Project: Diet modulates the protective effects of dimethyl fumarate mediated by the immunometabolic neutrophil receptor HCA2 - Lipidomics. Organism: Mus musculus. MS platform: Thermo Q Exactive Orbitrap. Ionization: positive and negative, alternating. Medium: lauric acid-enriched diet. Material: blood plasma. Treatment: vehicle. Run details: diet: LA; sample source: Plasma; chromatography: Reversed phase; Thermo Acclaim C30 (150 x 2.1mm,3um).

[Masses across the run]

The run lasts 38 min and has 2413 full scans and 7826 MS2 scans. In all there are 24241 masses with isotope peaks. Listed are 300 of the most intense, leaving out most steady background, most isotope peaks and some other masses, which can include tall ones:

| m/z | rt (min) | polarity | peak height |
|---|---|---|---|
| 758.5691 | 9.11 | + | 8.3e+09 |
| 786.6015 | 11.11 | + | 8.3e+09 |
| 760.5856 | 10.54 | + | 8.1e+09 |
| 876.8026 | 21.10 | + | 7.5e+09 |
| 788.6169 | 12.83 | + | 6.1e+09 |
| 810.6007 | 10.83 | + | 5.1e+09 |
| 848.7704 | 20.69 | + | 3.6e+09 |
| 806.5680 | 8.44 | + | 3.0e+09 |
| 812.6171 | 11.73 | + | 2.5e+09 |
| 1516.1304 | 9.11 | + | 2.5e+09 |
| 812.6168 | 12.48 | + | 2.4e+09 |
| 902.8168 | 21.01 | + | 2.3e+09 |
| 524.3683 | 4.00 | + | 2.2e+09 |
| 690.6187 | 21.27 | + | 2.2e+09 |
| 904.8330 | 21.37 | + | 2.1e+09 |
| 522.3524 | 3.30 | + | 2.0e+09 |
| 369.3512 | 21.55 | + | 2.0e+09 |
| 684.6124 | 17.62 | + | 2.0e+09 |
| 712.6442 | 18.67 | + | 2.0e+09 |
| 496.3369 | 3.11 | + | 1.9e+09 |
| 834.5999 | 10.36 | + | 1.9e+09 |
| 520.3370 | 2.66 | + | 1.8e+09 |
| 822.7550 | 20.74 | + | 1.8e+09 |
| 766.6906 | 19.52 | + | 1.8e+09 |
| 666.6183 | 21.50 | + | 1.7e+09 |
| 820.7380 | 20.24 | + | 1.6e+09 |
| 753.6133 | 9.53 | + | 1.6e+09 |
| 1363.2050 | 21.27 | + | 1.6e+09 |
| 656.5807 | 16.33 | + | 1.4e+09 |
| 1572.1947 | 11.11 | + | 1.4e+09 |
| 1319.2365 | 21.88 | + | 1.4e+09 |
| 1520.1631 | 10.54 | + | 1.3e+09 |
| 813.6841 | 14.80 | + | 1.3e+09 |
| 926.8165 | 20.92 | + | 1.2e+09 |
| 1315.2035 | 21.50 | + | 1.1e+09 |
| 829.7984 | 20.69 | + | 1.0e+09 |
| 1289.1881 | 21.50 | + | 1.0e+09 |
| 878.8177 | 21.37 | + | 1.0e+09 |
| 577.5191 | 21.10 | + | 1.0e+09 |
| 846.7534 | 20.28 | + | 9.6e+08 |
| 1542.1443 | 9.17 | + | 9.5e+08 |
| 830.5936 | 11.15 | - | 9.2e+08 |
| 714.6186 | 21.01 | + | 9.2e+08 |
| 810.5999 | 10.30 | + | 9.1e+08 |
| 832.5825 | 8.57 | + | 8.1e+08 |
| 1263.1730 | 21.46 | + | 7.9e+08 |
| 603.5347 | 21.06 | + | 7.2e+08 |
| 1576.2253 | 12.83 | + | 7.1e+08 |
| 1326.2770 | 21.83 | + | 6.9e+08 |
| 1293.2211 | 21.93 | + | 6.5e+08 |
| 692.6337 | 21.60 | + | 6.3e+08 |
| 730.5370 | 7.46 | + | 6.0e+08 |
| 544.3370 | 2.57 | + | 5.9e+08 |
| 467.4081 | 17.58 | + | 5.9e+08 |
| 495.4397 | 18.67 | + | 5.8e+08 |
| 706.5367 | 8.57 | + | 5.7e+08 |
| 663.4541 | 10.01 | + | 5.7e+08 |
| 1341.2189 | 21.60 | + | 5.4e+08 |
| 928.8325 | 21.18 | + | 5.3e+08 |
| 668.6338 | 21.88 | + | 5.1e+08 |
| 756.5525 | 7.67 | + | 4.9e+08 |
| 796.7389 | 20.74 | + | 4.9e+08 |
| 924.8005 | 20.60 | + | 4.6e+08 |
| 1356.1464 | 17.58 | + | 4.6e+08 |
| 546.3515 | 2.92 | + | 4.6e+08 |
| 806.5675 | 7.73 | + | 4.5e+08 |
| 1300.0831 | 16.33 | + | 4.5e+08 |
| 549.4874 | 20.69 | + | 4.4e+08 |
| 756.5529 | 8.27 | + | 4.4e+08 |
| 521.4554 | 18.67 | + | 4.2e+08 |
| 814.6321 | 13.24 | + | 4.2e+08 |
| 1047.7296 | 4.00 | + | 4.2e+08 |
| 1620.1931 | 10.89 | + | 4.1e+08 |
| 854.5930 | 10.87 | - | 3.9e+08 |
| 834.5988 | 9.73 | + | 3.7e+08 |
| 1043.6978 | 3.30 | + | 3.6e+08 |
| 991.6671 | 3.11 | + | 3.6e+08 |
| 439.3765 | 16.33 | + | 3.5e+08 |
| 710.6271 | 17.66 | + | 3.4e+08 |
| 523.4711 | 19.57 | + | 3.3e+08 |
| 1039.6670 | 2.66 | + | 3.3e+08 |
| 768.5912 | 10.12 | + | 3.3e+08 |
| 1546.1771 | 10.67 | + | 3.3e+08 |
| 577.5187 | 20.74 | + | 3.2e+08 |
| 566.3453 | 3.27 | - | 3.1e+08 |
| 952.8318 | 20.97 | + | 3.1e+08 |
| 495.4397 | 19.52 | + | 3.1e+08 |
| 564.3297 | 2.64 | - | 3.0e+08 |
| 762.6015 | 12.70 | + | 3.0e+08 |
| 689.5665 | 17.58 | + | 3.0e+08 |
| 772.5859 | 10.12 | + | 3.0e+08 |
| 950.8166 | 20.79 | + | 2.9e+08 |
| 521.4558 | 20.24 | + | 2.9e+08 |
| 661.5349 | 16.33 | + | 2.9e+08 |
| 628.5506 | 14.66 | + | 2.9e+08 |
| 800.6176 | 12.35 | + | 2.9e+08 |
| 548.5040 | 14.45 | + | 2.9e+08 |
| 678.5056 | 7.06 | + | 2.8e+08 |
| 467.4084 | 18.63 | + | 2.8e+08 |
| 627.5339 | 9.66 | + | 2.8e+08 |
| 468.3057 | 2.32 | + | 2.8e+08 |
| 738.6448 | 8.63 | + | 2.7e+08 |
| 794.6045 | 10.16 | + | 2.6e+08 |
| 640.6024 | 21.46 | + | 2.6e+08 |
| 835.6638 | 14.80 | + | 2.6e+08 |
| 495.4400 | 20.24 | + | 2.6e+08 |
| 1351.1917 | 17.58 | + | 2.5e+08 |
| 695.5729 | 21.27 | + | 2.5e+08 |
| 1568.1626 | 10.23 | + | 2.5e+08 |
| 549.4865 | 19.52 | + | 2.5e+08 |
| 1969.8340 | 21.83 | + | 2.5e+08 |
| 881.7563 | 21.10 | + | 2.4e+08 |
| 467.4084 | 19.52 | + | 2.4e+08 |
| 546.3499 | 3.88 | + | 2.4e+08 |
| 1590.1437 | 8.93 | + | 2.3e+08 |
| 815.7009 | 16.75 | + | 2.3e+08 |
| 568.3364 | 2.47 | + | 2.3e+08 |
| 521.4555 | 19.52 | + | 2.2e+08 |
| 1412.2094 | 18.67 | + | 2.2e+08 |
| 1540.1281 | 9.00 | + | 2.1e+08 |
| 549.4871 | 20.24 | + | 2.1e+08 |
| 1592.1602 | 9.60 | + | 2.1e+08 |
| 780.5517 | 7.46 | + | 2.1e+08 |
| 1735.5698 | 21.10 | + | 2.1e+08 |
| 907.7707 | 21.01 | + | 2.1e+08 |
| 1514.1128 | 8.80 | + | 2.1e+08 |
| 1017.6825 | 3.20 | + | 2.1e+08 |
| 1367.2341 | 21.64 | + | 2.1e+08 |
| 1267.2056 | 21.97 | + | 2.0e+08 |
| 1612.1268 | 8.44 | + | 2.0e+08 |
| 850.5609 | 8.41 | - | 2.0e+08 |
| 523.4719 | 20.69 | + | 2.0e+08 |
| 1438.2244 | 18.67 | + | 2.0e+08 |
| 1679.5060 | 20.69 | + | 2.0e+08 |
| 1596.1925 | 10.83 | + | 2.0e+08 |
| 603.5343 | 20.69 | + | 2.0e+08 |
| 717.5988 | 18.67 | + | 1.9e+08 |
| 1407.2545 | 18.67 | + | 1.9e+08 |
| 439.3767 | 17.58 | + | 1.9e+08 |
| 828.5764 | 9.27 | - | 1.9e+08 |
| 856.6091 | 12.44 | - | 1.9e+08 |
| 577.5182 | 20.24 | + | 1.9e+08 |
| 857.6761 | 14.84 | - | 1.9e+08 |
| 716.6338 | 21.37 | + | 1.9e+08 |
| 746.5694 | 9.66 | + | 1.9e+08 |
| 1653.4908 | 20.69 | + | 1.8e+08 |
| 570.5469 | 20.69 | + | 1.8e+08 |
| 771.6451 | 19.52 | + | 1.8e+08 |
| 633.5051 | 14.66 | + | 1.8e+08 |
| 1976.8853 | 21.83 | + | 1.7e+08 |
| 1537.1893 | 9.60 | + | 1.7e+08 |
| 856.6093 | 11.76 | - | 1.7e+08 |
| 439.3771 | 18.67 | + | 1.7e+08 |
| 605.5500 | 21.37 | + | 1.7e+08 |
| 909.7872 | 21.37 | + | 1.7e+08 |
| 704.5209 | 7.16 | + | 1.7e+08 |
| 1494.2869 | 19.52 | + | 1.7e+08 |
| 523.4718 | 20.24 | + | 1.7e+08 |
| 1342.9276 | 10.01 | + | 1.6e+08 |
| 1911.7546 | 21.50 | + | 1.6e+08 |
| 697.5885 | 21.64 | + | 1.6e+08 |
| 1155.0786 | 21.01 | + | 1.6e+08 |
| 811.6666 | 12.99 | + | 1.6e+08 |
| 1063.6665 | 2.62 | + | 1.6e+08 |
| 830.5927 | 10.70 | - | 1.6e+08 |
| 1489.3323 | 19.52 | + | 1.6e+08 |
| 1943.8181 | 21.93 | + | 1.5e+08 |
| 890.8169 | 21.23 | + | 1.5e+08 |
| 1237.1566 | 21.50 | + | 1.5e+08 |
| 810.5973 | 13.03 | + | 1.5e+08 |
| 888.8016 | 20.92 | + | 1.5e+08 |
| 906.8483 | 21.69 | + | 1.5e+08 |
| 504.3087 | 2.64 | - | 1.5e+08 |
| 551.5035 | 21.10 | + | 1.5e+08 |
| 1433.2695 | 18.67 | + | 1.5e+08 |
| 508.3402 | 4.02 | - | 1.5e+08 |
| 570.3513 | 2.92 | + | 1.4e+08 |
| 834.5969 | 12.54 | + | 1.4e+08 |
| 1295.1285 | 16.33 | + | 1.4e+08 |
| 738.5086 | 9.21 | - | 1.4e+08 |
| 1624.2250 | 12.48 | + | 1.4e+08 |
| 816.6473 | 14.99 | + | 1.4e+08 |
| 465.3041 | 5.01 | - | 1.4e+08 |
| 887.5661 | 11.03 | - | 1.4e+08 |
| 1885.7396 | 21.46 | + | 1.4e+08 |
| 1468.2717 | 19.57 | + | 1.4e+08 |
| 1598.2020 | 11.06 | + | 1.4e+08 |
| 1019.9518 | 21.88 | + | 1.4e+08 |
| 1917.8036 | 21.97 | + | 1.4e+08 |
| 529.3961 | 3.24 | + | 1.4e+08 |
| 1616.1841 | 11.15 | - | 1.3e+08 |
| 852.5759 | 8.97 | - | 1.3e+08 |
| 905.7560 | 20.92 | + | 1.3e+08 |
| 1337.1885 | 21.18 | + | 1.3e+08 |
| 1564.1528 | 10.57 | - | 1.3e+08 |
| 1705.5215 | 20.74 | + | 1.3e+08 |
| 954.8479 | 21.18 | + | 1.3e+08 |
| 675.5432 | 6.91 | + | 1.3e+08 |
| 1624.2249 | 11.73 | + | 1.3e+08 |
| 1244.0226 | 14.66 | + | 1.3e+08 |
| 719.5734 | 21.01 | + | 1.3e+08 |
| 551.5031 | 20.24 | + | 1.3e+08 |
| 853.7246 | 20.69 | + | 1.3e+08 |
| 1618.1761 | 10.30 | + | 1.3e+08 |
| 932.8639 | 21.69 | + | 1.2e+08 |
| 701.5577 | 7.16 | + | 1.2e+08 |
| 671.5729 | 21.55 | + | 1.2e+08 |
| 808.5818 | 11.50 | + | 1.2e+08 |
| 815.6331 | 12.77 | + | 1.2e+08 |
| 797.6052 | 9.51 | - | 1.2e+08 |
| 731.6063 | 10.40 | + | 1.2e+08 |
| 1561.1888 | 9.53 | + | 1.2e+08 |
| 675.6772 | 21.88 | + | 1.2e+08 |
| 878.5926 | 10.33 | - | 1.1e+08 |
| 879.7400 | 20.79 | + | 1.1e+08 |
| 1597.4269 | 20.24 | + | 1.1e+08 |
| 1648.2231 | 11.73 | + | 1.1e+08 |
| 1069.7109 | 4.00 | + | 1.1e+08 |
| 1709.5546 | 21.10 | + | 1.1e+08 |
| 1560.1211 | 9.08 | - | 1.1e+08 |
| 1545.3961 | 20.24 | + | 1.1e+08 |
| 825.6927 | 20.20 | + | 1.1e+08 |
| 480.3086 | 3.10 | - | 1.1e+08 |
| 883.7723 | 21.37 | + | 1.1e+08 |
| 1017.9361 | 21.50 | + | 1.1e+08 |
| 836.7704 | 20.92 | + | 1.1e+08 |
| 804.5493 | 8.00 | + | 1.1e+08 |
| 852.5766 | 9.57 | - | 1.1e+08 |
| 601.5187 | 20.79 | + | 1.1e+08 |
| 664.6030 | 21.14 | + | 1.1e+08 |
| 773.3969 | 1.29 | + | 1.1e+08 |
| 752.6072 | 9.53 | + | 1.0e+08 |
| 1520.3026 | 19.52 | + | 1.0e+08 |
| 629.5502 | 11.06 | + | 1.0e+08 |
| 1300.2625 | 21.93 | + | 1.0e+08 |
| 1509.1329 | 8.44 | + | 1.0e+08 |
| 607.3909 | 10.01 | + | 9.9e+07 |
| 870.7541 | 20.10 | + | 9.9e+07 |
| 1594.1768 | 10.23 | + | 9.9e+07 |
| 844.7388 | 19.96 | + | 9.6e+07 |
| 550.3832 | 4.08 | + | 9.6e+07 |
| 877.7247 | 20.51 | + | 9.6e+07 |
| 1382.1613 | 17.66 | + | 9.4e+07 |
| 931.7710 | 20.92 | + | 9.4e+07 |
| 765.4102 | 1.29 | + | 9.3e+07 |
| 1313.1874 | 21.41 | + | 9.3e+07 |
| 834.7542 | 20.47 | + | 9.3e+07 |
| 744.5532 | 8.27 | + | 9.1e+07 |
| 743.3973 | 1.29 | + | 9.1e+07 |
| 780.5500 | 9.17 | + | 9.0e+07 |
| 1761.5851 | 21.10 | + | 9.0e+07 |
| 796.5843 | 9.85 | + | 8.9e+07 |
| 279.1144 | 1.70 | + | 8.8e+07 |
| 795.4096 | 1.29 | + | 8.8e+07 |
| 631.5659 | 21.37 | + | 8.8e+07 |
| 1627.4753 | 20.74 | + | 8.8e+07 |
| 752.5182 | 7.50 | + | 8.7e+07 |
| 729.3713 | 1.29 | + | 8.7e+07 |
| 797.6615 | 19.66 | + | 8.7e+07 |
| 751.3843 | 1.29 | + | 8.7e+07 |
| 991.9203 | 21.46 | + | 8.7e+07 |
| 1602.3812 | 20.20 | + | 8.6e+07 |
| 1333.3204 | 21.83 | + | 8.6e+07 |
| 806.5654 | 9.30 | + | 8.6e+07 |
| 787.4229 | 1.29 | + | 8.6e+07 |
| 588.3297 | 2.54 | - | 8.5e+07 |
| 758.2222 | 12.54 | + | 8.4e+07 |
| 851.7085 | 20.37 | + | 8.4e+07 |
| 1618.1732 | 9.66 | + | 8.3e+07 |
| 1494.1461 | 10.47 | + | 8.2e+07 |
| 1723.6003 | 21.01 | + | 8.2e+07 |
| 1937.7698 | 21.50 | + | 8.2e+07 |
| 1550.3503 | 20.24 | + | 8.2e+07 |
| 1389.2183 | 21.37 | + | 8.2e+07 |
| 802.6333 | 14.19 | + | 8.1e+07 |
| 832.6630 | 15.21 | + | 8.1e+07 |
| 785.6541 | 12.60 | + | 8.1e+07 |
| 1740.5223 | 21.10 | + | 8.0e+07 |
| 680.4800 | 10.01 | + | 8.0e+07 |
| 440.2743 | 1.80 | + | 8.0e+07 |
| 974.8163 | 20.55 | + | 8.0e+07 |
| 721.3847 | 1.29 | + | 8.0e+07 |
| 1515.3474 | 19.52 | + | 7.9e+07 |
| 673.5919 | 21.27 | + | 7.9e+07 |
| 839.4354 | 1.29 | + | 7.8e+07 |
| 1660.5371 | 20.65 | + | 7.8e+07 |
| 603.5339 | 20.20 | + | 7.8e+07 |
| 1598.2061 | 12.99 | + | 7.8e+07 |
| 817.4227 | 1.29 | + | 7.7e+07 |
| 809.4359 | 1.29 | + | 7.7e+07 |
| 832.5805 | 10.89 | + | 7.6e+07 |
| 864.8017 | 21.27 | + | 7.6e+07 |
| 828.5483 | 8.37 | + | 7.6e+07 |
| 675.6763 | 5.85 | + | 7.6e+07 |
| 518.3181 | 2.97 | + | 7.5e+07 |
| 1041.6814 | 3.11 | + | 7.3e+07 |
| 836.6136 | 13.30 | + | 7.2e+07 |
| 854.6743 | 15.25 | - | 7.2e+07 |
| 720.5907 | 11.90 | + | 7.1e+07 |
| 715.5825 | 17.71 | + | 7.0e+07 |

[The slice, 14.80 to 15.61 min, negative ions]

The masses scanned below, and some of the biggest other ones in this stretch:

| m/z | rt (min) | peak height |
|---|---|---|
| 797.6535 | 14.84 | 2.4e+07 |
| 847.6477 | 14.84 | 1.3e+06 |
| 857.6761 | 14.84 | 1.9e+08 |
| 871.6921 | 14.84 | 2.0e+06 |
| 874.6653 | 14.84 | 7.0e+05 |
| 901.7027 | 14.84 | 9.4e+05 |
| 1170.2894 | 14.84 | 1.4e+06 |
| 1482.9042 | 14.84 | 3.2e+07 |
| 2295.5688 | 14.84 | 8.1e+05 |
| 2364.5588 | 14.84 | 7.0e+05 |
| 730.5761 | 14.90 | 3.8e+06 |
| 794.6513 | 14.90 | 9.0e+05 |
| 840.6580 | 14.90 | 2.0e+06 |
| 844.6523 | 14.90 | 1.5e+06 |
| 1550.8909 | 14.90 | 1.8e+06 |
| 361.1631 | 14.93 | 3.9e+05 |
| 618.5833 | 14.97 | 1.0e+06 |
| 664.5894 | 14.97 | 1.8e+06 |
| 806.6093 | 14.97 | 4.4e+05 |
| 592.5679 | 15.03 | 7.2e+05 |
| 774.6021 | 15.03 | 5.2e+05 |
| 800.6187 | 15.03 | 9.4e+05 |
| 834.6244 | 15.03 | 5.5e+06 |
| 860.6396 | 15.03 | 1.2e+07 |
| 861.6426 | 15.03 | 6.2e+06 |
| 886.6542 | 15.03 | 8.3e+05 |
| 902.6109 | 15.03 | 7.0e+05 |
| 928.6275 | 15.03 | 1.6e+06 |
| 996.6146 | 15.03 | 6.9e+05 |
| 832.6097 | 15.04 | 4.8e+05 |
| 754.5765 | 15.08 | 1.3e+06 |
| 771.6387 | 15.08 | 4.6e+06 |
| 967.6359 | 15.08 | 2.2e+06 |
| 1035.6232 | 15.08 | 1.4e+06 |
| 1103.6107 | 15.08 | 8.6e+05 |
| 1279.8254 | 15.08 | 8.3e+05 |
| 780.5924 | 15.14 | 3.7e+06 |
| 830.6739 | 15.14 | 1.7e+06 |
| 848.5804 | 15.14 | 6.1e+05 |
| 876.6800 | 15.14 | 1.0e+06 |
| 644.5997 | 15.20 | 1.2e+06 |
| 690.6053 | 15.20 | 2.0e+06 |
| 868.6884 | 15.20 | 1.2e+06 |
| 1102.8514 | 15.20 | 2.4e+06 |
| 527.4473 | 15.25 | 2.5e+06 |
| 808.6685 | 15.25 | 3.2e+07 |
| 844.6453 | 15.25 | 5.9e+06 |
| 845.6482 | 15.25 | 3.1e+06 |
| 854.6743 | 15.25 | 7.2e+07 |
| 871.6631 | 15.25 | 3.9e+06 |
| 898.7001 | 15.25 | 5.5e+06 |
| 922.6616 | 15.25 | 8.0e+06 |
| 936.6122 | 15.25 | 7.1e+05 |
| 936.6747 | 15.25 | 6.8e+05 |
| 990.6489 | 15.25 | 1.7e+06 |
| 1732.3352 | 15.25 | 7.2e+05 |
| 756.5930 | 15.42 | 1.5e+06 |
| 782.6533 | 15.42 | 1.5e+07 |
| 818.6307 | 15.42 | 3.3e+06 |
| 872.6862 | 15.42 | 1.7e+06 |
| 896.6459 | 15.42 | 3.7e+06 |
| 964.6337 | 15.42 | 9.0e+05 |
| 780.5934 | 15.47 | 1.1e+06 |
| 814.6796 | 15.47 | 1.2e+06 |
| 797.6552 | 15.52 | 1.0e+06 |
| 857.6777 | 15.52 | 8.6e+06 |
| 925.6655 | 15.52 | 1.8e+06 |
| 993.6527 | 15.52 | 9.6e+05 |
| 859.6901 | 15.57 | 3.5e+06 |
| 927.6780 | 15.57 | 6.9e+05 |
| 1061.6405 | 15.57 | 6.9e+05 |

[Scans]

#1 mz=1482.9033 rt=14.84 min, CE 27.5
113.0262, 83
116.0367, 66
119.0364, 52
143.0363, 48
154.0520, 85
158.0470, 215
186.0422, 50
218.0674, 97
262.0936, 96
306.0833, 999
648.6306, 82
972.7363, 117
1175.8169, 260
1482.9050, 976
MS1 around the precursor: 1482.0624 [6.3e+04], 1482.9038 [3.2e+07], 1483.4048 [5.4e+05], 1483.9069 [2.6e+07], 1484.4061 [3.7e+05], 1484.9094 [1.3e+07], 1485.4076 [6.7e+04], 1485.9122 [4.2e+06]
[M-H]- of C73H133N3O27; a weak lead is CCCCCCCCCCCCCC=CC(O)C(COC1OC(CO)C(OC2OC(CO)C(OC3OC(CO)C(O)C(O)C3NC(C)=O)C(OC3(C(=O)O)CC(O)C(NC(=O)CO)C(C(O)C(O)CO)O3)C2O)C(O)C1O)NC(=O)CCCCCCCCCCCCCCCCCCCCCCC or something close to it.
Possible structures for C73H133N3O27 [M-H]- (probability):
- CCCCCCCCCCCCCC=CC(O)C(COC1OC(CO)C(OC2OC(CO)C(OC3OC(CO)C(O)C(O)C3NC(C)=O)C(OC3(C(=O)O)CC(O)C(NC(=O)CO)C(C(O)C(O)CO)O3)C2O)C(O)C1O)NC(=O)CCCCCCCCCCCCCCCCCCCCCCC: 19%
- none of these: 81%
Assigned peaks:
- 113.0262 C5H5O3-
- 116.0367 C4H6NO3-
- 119.0364 C4H7O4-
- 143.0363 C6H7O4-
- 154.0520 C7H8NO3-
- 158.0470 C6H8NO4-
- 186.0422 C7H8NO5-
- 218.0674 C8H12NO6-
- 262.0936 C10H16NO7-
- 306.0833 C11H16NO9-
- 1482.9050 precursor

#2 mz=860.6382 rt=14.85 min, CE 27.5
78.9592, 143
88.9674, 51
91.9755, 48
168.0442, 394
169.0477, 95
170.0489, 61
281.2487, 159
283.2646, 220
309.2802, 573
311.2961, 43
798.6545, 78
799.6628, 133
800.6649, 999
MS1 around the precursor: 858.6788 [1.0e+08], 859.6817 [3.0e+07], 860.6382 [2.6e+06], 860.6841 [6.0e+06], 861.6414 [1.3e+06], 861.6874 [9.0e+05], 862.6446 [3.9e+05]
Tentative composition C47H91NO10P-. The spectrum may be mixed.
Assigned peaks:
- 78.9592 O3P-
- 168.0442 C4H11NO4P-
- 281.2487 C18H33O2-
- 283.2646 C18H35O2-
- 309.2802 C20H37O2-
- 311.2961 C20H39O2-

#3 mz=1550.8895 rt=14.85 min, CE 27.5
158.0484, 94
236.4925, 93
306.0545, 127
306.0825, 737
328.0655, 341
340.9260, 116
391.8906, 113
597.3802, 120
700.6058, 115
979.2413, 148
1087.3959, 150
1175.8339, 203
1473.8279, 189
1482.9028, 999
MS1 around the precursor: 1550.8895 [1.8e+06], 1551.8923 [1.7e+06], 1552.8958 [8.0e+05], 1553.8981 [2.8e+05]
Comes out with scan 1, and the two masses fit one molecule, C73H133N3O27, as [M-H]- there and [M-H+HCOONa]- here. [M-H+HCOONa]- of C73H133N3O27; a weak lead is CCCCCCCCCCCCCC=CC(O)C(COC1OC(CO)C(OC2OC(CO)C(OC3OC(CO)C(O)C(O)C3NC(C)=O)C(OC3(C(=O)O)CC(O)C(NC(=O)CO)C(C(O)C(O)CO)O3)C2O)C(O)C1O)NC(=O)CCCCCCCCCCCCCCCCCCCCCCC or something close to it. This ion alone may not settle the call.

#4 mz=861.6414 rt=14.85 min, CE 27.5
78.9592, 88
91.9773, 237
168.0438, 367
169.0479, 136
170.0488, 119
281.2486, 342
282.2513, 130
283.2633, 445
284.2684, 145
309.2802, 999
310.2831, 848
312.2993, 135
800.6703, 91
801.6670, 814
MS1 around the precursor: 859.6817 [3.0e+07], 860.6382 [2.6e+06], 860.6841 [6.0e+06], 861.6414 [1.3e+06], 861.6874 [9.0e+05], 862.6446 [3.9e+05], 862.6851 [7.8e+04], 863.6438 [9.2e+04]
Probably PC 38:1, C46H90NO8P, as [M+HCOO]-. The selected precursor is its M+1 isotope peak.

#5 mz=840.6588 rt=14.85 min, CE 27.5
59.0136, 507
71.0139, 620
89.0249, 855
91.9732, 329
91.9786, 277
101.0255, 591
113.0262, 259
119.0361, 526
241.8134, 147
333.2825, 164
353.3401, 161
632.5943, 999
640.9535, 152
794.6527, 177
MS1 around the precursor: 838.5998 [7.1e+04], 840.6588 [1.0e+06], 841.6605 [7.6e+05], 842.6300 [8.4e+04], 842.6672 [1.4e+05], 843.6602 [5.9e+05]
Tentative composition C48H90NO10-.
Assigned peaks:
- 59.0136 C2H3O2-
- 71.0139 C3H3O2-
- 89.0249 C3H5O3-
- 101.0255 C4H5O3-
- 119.0361 C4H7O4-
- 333.2825 C22H37O2-
- 794.6527 C47H88NO8-

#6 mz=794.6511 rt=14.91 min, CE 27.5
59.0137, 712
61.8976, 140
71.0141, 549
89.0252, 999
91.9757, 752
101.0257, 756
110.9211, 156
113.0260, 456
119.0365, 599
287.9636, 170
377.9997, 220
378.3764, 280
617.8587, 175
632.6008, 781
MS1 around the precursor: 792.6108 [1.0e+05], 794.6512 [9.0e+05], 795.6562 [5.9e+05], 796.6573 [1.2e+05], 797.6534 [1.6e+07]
Comes out with scan 5, whose fragments include this mass, so it may be a piece formed before the scan. Without that clue: [M-H]- of HexCer 41:2;O2, C47H89NO8.
Assigned peaks:
- 59.0137 C2H3O2-
- 71.0141 C3H3O2-
- 89.0252 C3H5O3-
- 101.0257 C4H5O3-
- 113.0260 C5H5O3-
- 119.0365 C4H7O4-
- 378.3764 C25H48NO-
- 632.6008 C41H78NO3-

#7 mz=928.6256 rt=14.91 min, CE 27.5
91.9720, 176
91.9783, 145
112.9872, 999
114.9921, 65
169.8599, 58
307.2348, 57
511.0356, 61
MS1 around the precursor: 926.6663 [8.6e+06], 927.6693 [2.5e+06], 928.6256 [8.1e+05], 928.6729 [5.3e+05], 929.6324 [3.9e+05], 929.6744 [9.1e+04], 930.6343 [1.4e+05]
Tentative composition C48H92NNaO12P-. This ion alone may not settle the call.

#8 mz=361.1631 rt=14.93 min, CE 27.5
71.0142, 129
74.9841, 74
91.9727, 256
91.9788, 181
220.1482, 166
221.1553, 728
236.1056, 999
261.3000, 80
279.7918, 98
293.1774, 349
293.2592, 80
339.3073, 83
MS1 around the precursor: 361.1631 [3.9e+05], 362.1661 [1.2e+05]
Ion C18H26NaO6-, likely [M-H+HCOONa]- of C17H26O4; structure open. This ion alone may not settle the call.
Assigned peaks:
- 71.0142 C3H3O2-
- 74.9841 C3NaO-
- 221.1553 C14H21O2-
- 293.1774 C17H25O4-

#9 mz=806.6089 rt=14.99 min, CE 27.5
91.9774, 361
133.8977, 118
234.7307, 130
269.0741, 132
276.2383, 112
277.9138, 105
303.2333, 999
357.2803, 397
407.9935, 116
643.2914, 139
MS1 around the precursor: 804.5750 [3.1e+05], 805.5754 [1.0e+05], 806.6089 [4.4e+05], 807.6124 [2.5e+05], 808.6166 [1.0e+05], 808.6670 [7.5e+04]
Ion C47H85NO7P-, likely [M-H]- of C47H86NO7P; structure open. A better scan would help confirm this.
Assigned peaks:
- 303.2333 C20H31O2-
- 357.2803 C24H37O2-

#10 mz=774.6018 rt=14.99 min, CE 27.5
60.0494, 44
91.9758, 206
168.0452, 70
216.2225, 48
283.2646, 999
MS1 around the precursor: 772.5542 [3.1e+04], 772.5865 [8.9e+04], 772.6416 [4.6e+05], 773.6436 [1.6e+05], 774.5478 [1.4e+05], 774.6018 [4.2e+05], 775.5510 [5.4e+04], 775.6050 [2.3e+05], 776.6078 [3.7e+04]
Ion C43H85NO8P-, likely [M-H]- of C43H86NO8P; structure open.
Possible structures for C43H86NO8P [M-H]- (probability):
- 1,2-Distearoyl-glycero-3-phospho-N,N-dimethylethanolamine, CCCCCCCCCCCCCCCCCC(=O)OCC(COP(=O)(O)OCCN(C)C)OC(=O)CCCCCCCCCCCCCCCCC: 39%
- none of these: 61%
Assigned peaks:
- 168.0452 C11H6NO-
- 283.2646 C18H35O2-

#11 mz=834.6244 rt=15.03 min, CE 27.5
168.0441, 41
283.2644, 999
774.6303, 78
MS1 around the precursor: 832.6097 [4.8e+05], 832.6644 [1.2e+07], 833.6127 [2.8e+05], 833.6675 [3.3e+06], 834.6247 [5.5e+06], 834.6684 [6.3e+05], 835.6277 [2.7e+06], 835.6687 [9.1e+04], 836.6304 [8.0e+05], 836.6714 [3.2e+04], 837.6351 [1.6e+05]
Probably PC 36:0, C44H88NO8P, as [M+HCOO]-.
Assigned peaks:
- 168.0441 C4H11NO4P-
- 283.2644 C18H35O2-

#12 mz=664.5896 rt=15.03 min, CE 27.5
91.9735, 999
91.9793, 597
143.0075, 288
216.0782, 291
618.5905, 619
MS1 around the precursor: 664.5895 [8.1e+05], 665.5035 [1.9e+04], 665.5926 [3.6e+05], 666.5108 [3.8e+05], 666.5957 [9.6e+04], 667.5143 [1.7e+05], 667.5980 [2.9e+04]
Tentative composition C41H78NO5-. Much of the strong signal is not assigned to this ion.

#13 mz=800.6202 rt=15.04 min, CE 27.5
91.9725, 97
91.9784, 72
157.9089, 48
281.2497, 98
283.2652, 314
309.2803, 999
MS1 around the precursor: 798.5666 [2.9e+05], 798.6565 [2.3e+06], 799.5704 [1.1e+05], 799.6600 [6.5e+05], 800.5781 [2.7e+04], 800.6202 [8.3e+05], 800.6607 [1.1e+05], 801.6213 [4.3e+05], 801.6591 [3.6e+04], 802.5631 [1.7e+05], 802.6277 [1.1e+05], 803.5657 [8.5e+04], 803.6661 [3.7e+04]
Ion C45H87NO8P-, likely [M-H]- of C45H88NO8P; structure open.
Assigned peaks:
- 281.2497 C18H33O2-
- 283.2652 C18H35O2-
- 309.2803 C20H37O2-

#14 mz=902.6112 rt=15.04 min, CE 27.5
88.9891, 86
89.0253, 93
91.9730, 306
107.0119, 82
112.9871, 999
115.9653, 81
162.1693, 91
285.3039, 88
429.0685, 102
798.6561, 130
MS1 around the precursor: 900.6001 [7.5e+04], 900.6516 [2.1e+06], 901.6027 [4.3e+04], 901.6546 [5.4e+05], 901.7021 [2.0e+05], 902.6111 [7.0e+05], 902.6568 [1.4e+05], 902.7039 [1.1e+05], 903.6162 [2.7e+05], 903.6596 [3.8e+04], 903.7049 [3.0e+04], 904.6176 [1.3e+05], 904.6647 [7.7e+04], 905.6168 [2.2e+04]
Appears at about the same time as scan 11, and together they fit one molecule, C44H88NO8P, as [M+HCOO]- there and [M+HCOO+HCOONa]- here. So this ion is probably C46H90NNaO12P-.
Assigned peaks:
- 88.9891 C2HO4-
- 89.0253 C3H5O3-
- 107.0119 C4H4NaO2-
- 798.6561 C46H88NO9-

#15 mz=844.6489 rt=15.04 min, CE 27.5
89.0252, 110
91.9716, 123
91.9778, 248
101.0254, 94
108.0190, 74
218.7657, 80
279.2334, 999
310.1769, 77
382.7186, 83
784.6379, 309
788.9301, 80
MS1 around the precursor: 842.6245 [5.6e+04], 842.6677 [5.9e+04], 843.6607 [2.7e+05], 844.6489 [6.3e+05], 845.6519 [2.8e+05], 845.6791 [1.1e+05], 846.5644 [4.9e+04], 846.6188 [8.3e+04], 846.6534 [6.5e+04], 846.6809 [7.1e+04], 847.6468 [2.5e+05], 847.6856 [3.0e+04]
A weak lead: PC O-38:2, C46H90NO7P, [M+HCOO]-.
Assigned peaks:
- 89.0252 C3H5O3-
- 101.0254 C4H5O3-
- 279.2334 C18H31O2-

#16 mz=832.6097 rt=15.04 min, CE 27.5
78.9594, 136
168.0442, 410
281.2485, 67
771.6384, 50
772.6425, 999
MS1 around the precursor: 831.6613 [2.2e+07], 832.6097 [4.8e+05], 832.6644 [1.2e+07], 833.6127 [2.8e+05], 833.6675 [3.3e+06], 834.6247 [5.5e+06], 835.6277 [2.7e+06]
Tentative composition C45H87NO10P-. Much of the strong signal is not assigned to this ion. The spectrum may be mixed.

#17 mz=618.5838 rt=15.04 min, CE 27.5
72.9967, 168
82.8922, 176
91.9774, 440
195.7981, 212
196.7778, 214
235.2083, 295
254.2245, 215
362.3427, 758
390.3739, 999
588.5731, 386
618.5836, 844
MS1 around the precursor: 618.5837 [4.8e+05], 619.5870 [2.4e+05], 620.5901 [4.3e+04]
Probably Cer 40:2;O2, C40H77NO3, as [M-H]-.
Assigned peaks:
- 235.2083 C16H27O-
- 362.3427 C24H44NO-
- 390.3739 C26H48NO-
- 588.5731 C39H74NO2-
- 618.5836 precursor

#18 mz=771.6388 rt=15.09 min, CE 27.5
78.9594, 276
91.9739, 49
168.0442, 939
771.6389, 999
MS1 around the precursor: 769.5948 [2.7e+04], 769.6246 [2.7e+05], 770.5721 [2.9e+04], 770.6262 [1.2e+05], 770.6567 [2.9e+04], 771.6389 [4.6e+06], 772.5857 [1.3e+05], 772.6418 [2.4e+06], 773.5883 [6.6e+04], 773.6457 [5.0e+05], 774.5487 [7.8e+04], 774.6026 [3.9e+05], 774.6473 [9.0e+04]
Ion C44H88N2O6P-, likely [M-H]- of C44H89N2O6P; structure open.
Assigned peaks:
- 78.9594 O3P-
- 168.0442 C4H11NO4P-
- 771.6389 precursor

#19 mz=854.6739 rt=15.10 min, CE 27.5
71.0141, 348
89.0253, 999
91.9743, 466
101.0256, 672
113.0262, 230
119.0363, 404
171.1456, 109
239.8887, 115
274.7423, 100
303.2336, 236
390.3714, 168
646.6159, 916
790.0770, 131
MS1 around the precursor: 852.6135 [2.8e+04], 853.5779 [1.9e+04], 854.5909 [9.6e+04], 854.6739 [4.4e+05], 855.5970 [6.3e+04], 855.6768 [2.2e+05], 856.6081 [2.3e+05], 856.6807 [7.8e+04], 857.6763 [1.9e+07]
Tentative composition C49H92NO10-. This ion alone may not settle the call.
Assigned peaks:
- 71.0141 C3H3O2-
- 89.0253 C3H5O3-
- 101.0256 C4H5O3-
- 113.0262 C5H5O3-
- 119.0363 C4H7O4-
- 303.2336 C20H31O2-
- 646.6159 C42H80NO3-

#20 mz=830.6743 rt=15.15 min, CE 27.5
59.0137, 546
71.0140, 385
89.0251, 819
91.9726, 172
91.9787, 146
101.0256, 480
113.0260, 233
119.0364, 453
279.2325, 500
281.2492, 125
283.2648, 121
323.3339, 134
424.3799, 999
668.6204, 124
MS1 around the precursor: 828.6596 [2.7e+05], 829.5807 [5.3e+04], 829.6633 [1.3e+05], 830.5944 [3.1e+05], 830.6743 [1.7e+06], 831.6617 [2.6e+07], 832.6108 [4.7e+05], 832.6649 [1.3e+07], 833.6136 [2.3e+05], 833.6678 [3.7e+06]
Probably HexCer 41:0;O4, C47H93NO10, as [M-H]-.
Assigned peaks:
- 59.0137 C2H3O2-
- 71.0140 C3H3O2-
- 89.0251 C3H5O3-
- 101.0256 C4H5O3-
- 113.0260 C5H5O3-
- 119.0364 C4H7O4-
- 279.2325 C18H31O2-
- 281.2492 C18H33O2-
- 283.2648 C18H35O2-
- 323.3339 C22H43O-
- 424.3799 C26H50NO3-
- 668.6204 C41H82NO5-

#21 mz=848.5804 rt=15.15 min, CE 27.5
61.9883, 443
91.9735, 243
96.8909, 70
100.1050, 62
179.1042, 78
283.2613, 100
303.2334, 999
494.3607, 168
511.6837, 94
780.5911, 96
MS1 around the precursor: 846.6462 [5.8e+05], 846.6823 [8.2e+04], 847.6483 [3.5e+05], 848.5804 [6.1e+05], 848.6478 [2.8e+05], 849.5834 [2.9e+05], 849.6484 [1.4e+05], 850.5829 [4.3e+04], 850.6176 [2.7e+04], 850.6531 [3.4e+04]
Tentative composition C46H84NNaO9P-. This ion alone may not settle the call.

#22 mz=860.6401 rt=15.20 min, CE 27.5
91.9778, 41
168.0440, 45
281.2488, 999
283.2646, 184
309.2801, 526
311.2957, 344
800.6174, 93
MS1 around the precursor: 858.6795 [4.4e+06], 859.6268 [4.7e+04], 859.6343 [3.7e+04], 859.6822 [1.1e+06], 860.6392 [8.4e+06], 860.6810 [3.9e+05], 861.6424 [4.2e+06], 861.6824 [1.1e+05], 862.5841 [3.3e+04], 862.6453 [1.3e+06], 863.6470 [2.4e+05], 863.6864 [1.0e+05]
PC 38:1, C46H90NO8P, [M+HCOO]-; phosphatidylcholine by its class-specific fragments.
Assigned peaks:
- 168.0440 C4H11NO4P-
- 281.2488 C18H33O2-
- 283.2646 C18H35O2-
- 309.2801 C20H37O2-
- 311.2957 C20H39O2-
- 800.6174 C45H87NO8P-

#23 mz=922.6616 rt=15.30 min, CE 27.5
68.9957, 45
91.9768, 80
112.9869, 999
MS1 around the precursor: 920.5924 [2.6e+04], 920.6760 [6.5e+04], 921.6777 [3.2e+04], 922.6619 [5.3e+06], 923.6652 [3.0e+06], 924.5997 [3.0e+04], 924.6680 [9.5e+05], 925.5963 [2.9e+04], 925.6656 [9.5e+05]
Elutes with scan 19, and together they fit one molecule, C48H91NO8, as [M+HCOO]- there and [M+HCOO+HCOONa]- here. Without that clue: Probably HexCer 42:2;O2, C48H91NO8, as [M+CF3COO]-. This ion alone may not settle the call.
Assigned peaks:
- 68.9957 CF3-
- 112.9869 C2F3O2-

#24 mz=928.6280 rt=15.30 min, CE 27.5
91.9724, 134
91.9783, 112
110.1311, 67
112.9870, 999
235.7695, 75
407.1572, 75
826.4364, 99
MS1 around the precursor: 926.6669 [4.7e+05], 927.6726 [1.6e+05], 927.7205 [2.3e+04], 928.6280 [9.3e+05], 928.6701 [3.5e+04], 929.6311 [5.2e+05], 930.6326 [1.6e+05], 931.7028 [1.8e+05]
Elutes with scan 22, and the two masses fit one molecule, C46H90NO8P, as [M+HCOO]- there and [M+HCOO+HCOONa]- here. So this ion is probably C48H92NNaO12P-.

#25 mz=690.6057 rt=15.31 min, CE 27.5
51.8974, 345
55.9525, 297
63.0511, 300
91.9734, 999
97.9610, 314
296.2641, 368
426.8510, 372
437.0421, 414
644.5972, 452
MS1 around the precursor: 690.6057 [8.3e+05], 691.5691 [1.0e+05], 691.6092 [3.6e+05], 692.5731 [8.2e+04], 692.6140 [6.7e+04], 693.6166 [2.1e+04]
The ion is C43H80NO5-. This ion alone may not settle the call. Much of the strong signal is not assigned to this ion.

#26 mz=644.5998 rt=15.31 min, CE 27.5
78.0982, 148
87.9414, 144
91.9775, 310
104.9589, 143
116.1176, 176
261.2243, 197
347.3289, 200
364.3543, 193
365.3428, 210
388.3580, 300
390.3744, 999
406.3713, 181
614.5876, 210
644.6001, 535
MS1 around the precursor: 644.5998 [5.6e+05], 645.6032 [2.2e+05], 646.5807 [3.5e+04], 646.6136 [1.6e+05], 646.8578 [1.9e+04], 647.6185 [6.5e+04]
Appears at about the same time as scan 25, which has this ion among its fragments, so it may be a piece formed before the scan. Going by this scan only: [M-H]- of Cer 42:3;O2, C42H79NO3.
Assigned peaks:
- 261.2243 C18H29O-
- 365.3428 C24H45O2-
- 388.3580 C26H46NO-
- 390.3744 C26H48NO-
- 406.3713 C26H48NO2-
- 614.5876 C41H76NO2-
- 644.6001 precursor

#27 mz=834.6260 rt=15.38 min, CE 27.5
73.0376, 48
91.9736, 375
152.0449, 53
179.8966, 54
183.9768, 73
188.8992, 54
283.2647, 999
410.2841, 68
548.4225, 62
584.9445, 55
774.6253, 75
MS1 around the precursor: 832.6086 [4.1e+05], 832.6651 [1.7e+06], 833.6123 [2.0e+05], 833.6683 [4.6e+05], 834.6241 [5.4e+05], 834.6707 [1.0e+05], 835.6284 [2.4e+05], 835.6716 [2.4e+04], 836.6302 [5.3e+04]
A weak lead: PC 36:0, C44H88NO8P, [M+HCOO]-. A better scan would help confirm this.
Assigned peaks:
- 283.2647 C18H35O2-

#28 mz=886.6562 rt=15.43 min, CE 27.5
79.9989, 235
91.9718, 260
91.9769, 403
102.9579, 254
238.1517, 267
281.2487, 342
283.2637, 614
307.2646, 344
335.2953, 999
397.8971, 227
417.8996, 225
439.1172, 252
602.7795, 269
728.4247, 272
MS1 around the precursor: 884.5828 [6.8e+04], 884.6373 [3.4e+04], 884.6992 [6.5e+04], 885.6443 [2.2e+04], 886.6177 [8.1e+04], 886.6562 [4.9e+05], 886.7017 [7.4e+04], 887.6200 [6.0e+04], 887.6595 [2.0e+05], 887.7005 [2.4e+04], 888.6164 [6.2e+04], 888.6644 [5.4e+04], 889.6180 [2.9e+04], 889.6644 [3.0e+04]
Ion C49H93NO10P-, likely [M+HCOO]- of C48H92NO8P; structure open.
Assigned peaks:
- 281.2487 C18H33O2-
- 283.2637 C18H35O2-
- 307.2646 C20H35O2-
- 335.2953 C22H39O2-

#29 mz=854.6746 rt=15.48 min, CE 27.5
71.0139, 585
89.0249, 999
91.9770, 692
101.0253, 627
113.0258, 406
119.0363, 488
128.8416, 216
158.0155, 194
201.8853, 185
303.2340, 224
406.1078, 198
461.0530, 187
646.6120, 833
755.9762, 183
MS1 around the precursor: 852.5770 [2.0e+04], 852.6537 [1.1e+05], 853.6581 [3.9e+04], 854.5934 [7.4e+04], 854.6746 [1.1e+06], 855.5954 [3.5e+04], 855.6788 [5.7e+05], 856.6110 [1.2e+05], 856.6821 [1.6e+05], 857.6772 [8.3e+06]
Elutes with scan 23, and together they fit one molecule, C48H91NO8, as [M+CF3COO]- there and [M+HCOO]- here. So this ion is probably C49H92NO10-.
Assigned peaks:
- 71.0139 C3H3O2-
- 89.0249 C3H5O3-
- 101.0253 C4H5O3-
- 113.0258 C5H5O3-
- 119.0363 C4H7O4-
- 303.2340 C20H31O2-
- 646.6120 C42H80NO3-

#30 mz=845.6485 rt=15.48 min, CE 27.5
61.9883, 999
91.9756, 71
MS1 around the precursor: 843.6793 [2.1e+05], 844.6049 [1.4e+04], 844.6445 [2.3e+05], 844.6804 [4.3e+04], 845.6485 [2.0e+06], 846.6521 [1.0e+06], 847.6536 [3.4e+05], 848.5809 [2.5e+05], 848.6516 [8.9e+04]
Tentative composition C47H91NO9P-. The selected precursor is its M+1 isotope peak.

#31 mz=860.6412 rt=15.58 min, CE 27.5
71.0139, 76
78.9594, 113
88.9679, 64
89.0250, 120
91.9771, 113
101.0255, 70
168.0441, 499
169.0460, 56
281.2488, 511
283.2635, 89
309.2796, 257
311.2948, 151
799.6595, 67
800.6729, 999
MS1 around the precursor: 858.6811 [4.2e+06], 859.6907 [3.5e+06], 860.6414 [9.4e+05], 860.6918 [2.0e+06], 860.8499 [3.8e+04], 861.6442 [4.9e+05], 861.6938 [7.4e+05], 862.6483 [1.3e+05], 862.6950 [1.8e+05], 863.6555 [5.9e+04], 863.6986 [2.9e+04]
The ion is C47H91NO10P-. The spectrum may be mixed.
Assigned peaks:
- 71.0139 C3H3O2-
- 78.9594 O3P-
- 89.0250 C3H5O3-
- 101.0255 C4H5O3-
- 168.0441 C4H11NO4P-
- 281.2488 C18H33O2-
- 283.2635 C18H35O2-
- 309.2796 C20H37O2-
- 311.2948 C20H39O2-

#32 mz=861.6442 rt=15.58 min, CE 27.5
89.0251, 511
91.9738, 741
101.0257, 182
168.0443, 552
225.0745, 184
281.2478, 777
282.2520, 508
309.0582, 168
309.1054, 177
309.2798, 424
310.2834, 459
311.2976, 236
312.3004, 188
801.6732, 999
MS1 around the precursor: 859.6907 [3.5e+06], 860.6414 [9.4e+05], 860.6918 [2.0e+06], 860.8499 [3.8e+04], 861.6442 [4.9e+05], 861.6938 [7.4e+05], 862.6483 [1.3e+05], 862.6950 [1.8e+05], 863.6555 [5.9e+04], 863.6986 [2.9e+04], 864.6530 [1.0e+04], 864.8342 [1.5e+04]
The ion is C47H91NO10P-. The selected precursor is its M+1 isotope peak. The spectrum may be mixed.

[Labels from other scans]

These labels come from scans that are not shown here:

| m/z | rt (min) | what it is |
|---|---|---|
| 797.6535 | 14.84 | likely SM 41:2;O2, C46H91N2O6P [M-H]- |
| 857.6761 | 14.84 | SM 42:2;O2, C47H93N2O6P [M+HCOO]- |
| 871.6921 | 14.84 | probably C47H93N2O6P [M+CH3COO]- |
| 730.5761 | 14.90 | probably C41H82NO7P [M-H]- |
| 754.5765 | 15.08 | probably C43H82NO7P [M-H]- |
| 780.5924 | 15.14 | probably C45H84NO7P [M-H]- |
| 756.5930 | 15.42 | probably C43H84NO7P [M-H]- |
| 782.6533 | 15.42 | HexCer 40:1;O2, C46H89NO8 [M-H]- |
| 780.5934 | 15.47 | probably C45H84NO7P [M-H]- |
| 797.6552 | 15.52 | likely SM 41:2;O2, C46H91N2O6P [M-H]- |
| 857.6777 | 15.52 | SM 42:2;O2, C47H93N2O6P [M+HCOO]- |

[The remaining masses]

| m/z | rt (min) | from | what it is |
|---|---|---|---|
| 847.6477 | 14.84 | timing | probably [M+Cl]- of the molecule that gives 857.6761 (SM 42:2;O2) |
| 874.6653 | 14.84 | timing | probably [M+NO3]- of the molecule that gives 857.6761 (SM 42:2;O2) |
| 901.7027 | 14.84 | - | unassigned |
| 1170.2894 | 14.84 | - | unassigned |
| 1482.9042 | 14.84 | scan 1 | tentatively CCCCCCCCCCCCCC=CC(O)C(COC1OC(CO)C(OC2OC(CO)C(OC3OC(CO)C(O)C(O)C3NC(C)=O)C(OC3(C(=O)O)CC(O)C(NC(=O)CO)C(C(O)C(O)CO)O3)C2O)C(O)C1O)NC(=O)CCCCCCCCCCCCCCCCCCCCCCC or an isomer, C73H133N3O27 [M-H]- |
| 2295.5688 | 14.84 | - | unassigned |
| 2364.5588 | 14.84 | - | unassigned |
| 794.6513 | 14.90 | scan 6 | HexCer 41:2;O2, C47H89NO8 [M-H]- |
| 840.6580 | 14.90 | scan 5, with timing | probably [M+HCOO]- of the molecule that gives 794.6513 (HexCer 41:2;O2) |
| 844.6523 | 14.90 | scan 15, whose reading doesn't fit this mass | unassigned |
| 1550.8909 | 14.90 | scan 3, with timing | probably [M-H+HCOONa]- of the molecule that gives 1482.9042 (C73H133N3O27) |
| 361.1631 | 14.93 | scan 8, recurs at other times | probably C17H26O4 [M-H+HCOONa]- (perhaps background, or a peak's tail) |
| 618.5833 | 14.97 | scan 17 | likely Cer 40:2;O2, C40H77NO3 [M-H]- |
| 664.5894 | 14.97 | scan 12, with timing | probably [M+HCOO]- of the molecule that gives 618.5833 (likely Cer 40:2;O2) |
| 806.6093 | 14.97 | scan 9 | probably C47H86NO7P [M-H]- |
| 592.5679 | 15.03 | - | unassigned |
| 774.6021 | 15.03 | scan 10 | probably C43H86NO8P [M-H]- |
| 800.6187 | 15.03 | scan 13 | probably C45H88NO8P [M-H]- |
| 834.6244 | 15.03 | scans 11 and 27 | likely PC 36:0, C44H88NO8P [M+HCOO]- |
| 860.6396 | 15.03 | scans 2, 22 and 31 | PC 38:1, C46H90NO8P [M+HCOO]- |
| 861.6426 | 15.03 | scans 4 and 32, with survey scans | probably an isotope peak of 860.6396 |
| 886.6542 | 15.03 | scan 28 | probably C48H92NO8P [M+HCOO]- |
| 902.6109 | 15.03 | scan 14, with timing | probably [M+HCOO+HCOONa]- of the molecule that gives 834.6244 (likely PC 36:0) |
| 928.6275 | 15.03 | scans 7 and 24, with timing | probably [M+HCOO+HCOONa]- of the molecule that gives 860.6396 (PC 38:1) |
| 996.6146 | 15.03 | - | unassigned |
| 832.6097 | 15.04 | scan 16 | tentatively C45H87NO10P- (the spectrum may be mixed) |
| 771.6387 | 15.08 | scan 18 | probably C44H89N2O6P [M-H]- |
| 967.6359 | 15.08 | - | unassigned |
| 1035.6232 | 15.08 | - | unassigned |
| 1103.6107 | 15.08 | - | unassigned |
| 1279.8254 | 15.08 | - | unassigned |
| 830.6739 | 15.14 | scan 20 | likely HexCer 41:0;O4, C47H93NO10 [M-H]- |
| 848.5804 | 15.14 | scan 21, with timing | probably [M-H+HCOONa]- of the molecule that gives 780.5924 (C45H84NO7P) |
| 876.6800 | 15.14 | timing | probably [M+HCOO]- of the molecule that gives 830.6739 (likely HexCer 41:0;O4) |
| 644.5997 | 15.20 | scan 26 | Cer 42:3;O2, C42H79NO3 [M-H]- |
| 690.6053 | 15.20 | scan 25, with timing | probably [M+HCOO]- of the molecule that gives 644.5997 (Cer 42:3;O2) |
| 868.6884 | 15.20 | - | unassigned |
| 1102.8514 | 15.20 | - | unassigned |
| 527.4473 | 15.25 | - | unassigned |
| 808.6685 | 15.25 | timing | probably [M-H]- of the molecule that gives 922.6616 (likely HexCer 42:2;O2) |
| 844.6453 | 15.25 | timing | probably [M+Cl]- of the molecule that gives 922.6616 (likely HexCer 42:2;O2) |
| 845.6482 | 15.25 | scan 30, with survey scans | probably an isotope peak of 844.6453 |
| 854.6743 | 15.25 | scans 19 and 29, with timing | probably [M+HCOO]- of the molecule that gives 922.6616 (likely HexCer 42:2;O2) |
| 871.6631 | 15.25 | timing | probably [M+NO3]- of the molecule that gives 922.6616 (likely HexCer 42:2;O2) |
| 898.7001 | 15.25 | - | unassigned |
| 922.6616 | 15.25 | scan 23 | likely HexCer 42:2;O2, C48H91NO8 [M+CF3COO]- |
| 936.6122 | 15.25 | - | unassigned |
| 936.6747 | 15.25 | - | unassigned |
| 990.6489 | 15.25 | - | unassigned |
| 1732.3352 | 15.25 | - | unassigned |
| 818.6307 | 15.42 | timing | probably [M+Cl]- of the molecule that gives 782.6533 (HexCer 40:1;O2) |
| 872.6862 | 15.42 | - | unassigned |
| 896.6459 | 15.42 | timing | probably [M+CF3COO]- of the molecule that gives 782.6533 (HexCer 40:1;O2) |
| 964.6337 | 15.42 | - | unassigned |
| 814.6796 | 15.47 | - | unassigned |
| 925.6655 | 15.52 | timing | probably [M+HCOO+HCOONa]- of the molecule that gives 857.6777 (SM 42:2;O2) |
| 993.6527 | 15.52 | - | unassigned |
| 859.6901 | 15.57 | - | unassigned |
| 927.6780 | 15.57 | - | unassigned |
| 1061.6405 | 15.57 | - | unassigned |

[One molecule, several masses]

- At 14.84 min, 3 masses probably come from one molecule, SM 42:2;O2 (C47H93N2O6P): 857.6761 [M+HCOO]-, 847.6477 [M+Cl]- and 874.6653 [M+NO3]-.
- At 14.84 min, 2 masses probably come from one molecule, tentatively CCCCCCCCCCCCCC=CC(O)C(COC1OC(CO)C(OC2OC(CO)C(OC3OC(CO)C(O)C(O)C3NC(C)=O)C(OC3(C(=O)O)CC(O)C(NC(=O)CO)C(C(O)C(O)CO)O3)C2O)C(O)C1O)NC(=O)CCCCCCCCCCCCCCCCCCCCCCC or an isomer (C73H133N3O27): 1482.9042 [M-H]- and 1550.8909 [M-H+HCOONa]-.
- At 14.90 min, 2 masses probably come from one molecule, HexCer 41:2;O2 (C47H89NO8): 794.6513 [M-H]- and 840.6580 [M+HCOO]-.
- At 14.97 min, 2 masses probably come from one molecule, likely Cer 40:2;O2 (C40H77NO3): 618.5833 [M-H]- and 664.5894 [M+HCOO]-.
- At 15.03 min, 2 masses probably come from one molecule, PC 38:1 (C46H90NO8P): 860.6396 [M+HCOO]- and 928.6275 [M+HCOO+HCOONa]-.
- At 15.03 min, 2 masses probably come from one molecule, likely PC 36:0 (C44H88NO8P): 834.6244 [M+HCOO]- and 902.6109 [M+HCOO+HCOONa]-.
- At 15.14 min, 2 masses probably come from one molecule, likely HexCer 41:0;O4 (C47H93NO10): 830.6739 [M-H]- and 876.6800 [M+HCOO]-.
- At 15.14 min, 2 masses probably come from one molecule, C45H84NO7P: 780.5924 [M-H]- and 848.5804 [M-H+HCOONa]-.
- At 15.20 min, 2 masses probably come from one molecule, Cer 42:3;O2 (C42H79NO3): 644.5997 [M-H]- and 690.6053 [M+HCOO]-.
- At 15.25 min, 5 masses probably come from one molecule, likely HexCer 42:2;O2 (C48H91NO8): 922.6616 [M+CF3COO]-, 808.6685 [M-H]-, 854.6743 [M+HCOO]-, 844.6453 [M+Cl]- and 871.6631 [M+NO3]-.
- At 15.42 min, 3 masses probably come from one molecule, HexCer 40:1;O2 (C46H89NO8): 782.6533 [M-H]-, 818.6307 [M+Cl]- and 896.6459 [M+CF3COO]-.
- At 15.52 min, 2 masses probably come from one molecule, SM 42:2;O2 (C47H93N2O6P): 857.6777 [M+HCOO]- and 925.6655 [M+HCOO+HCOONa]-.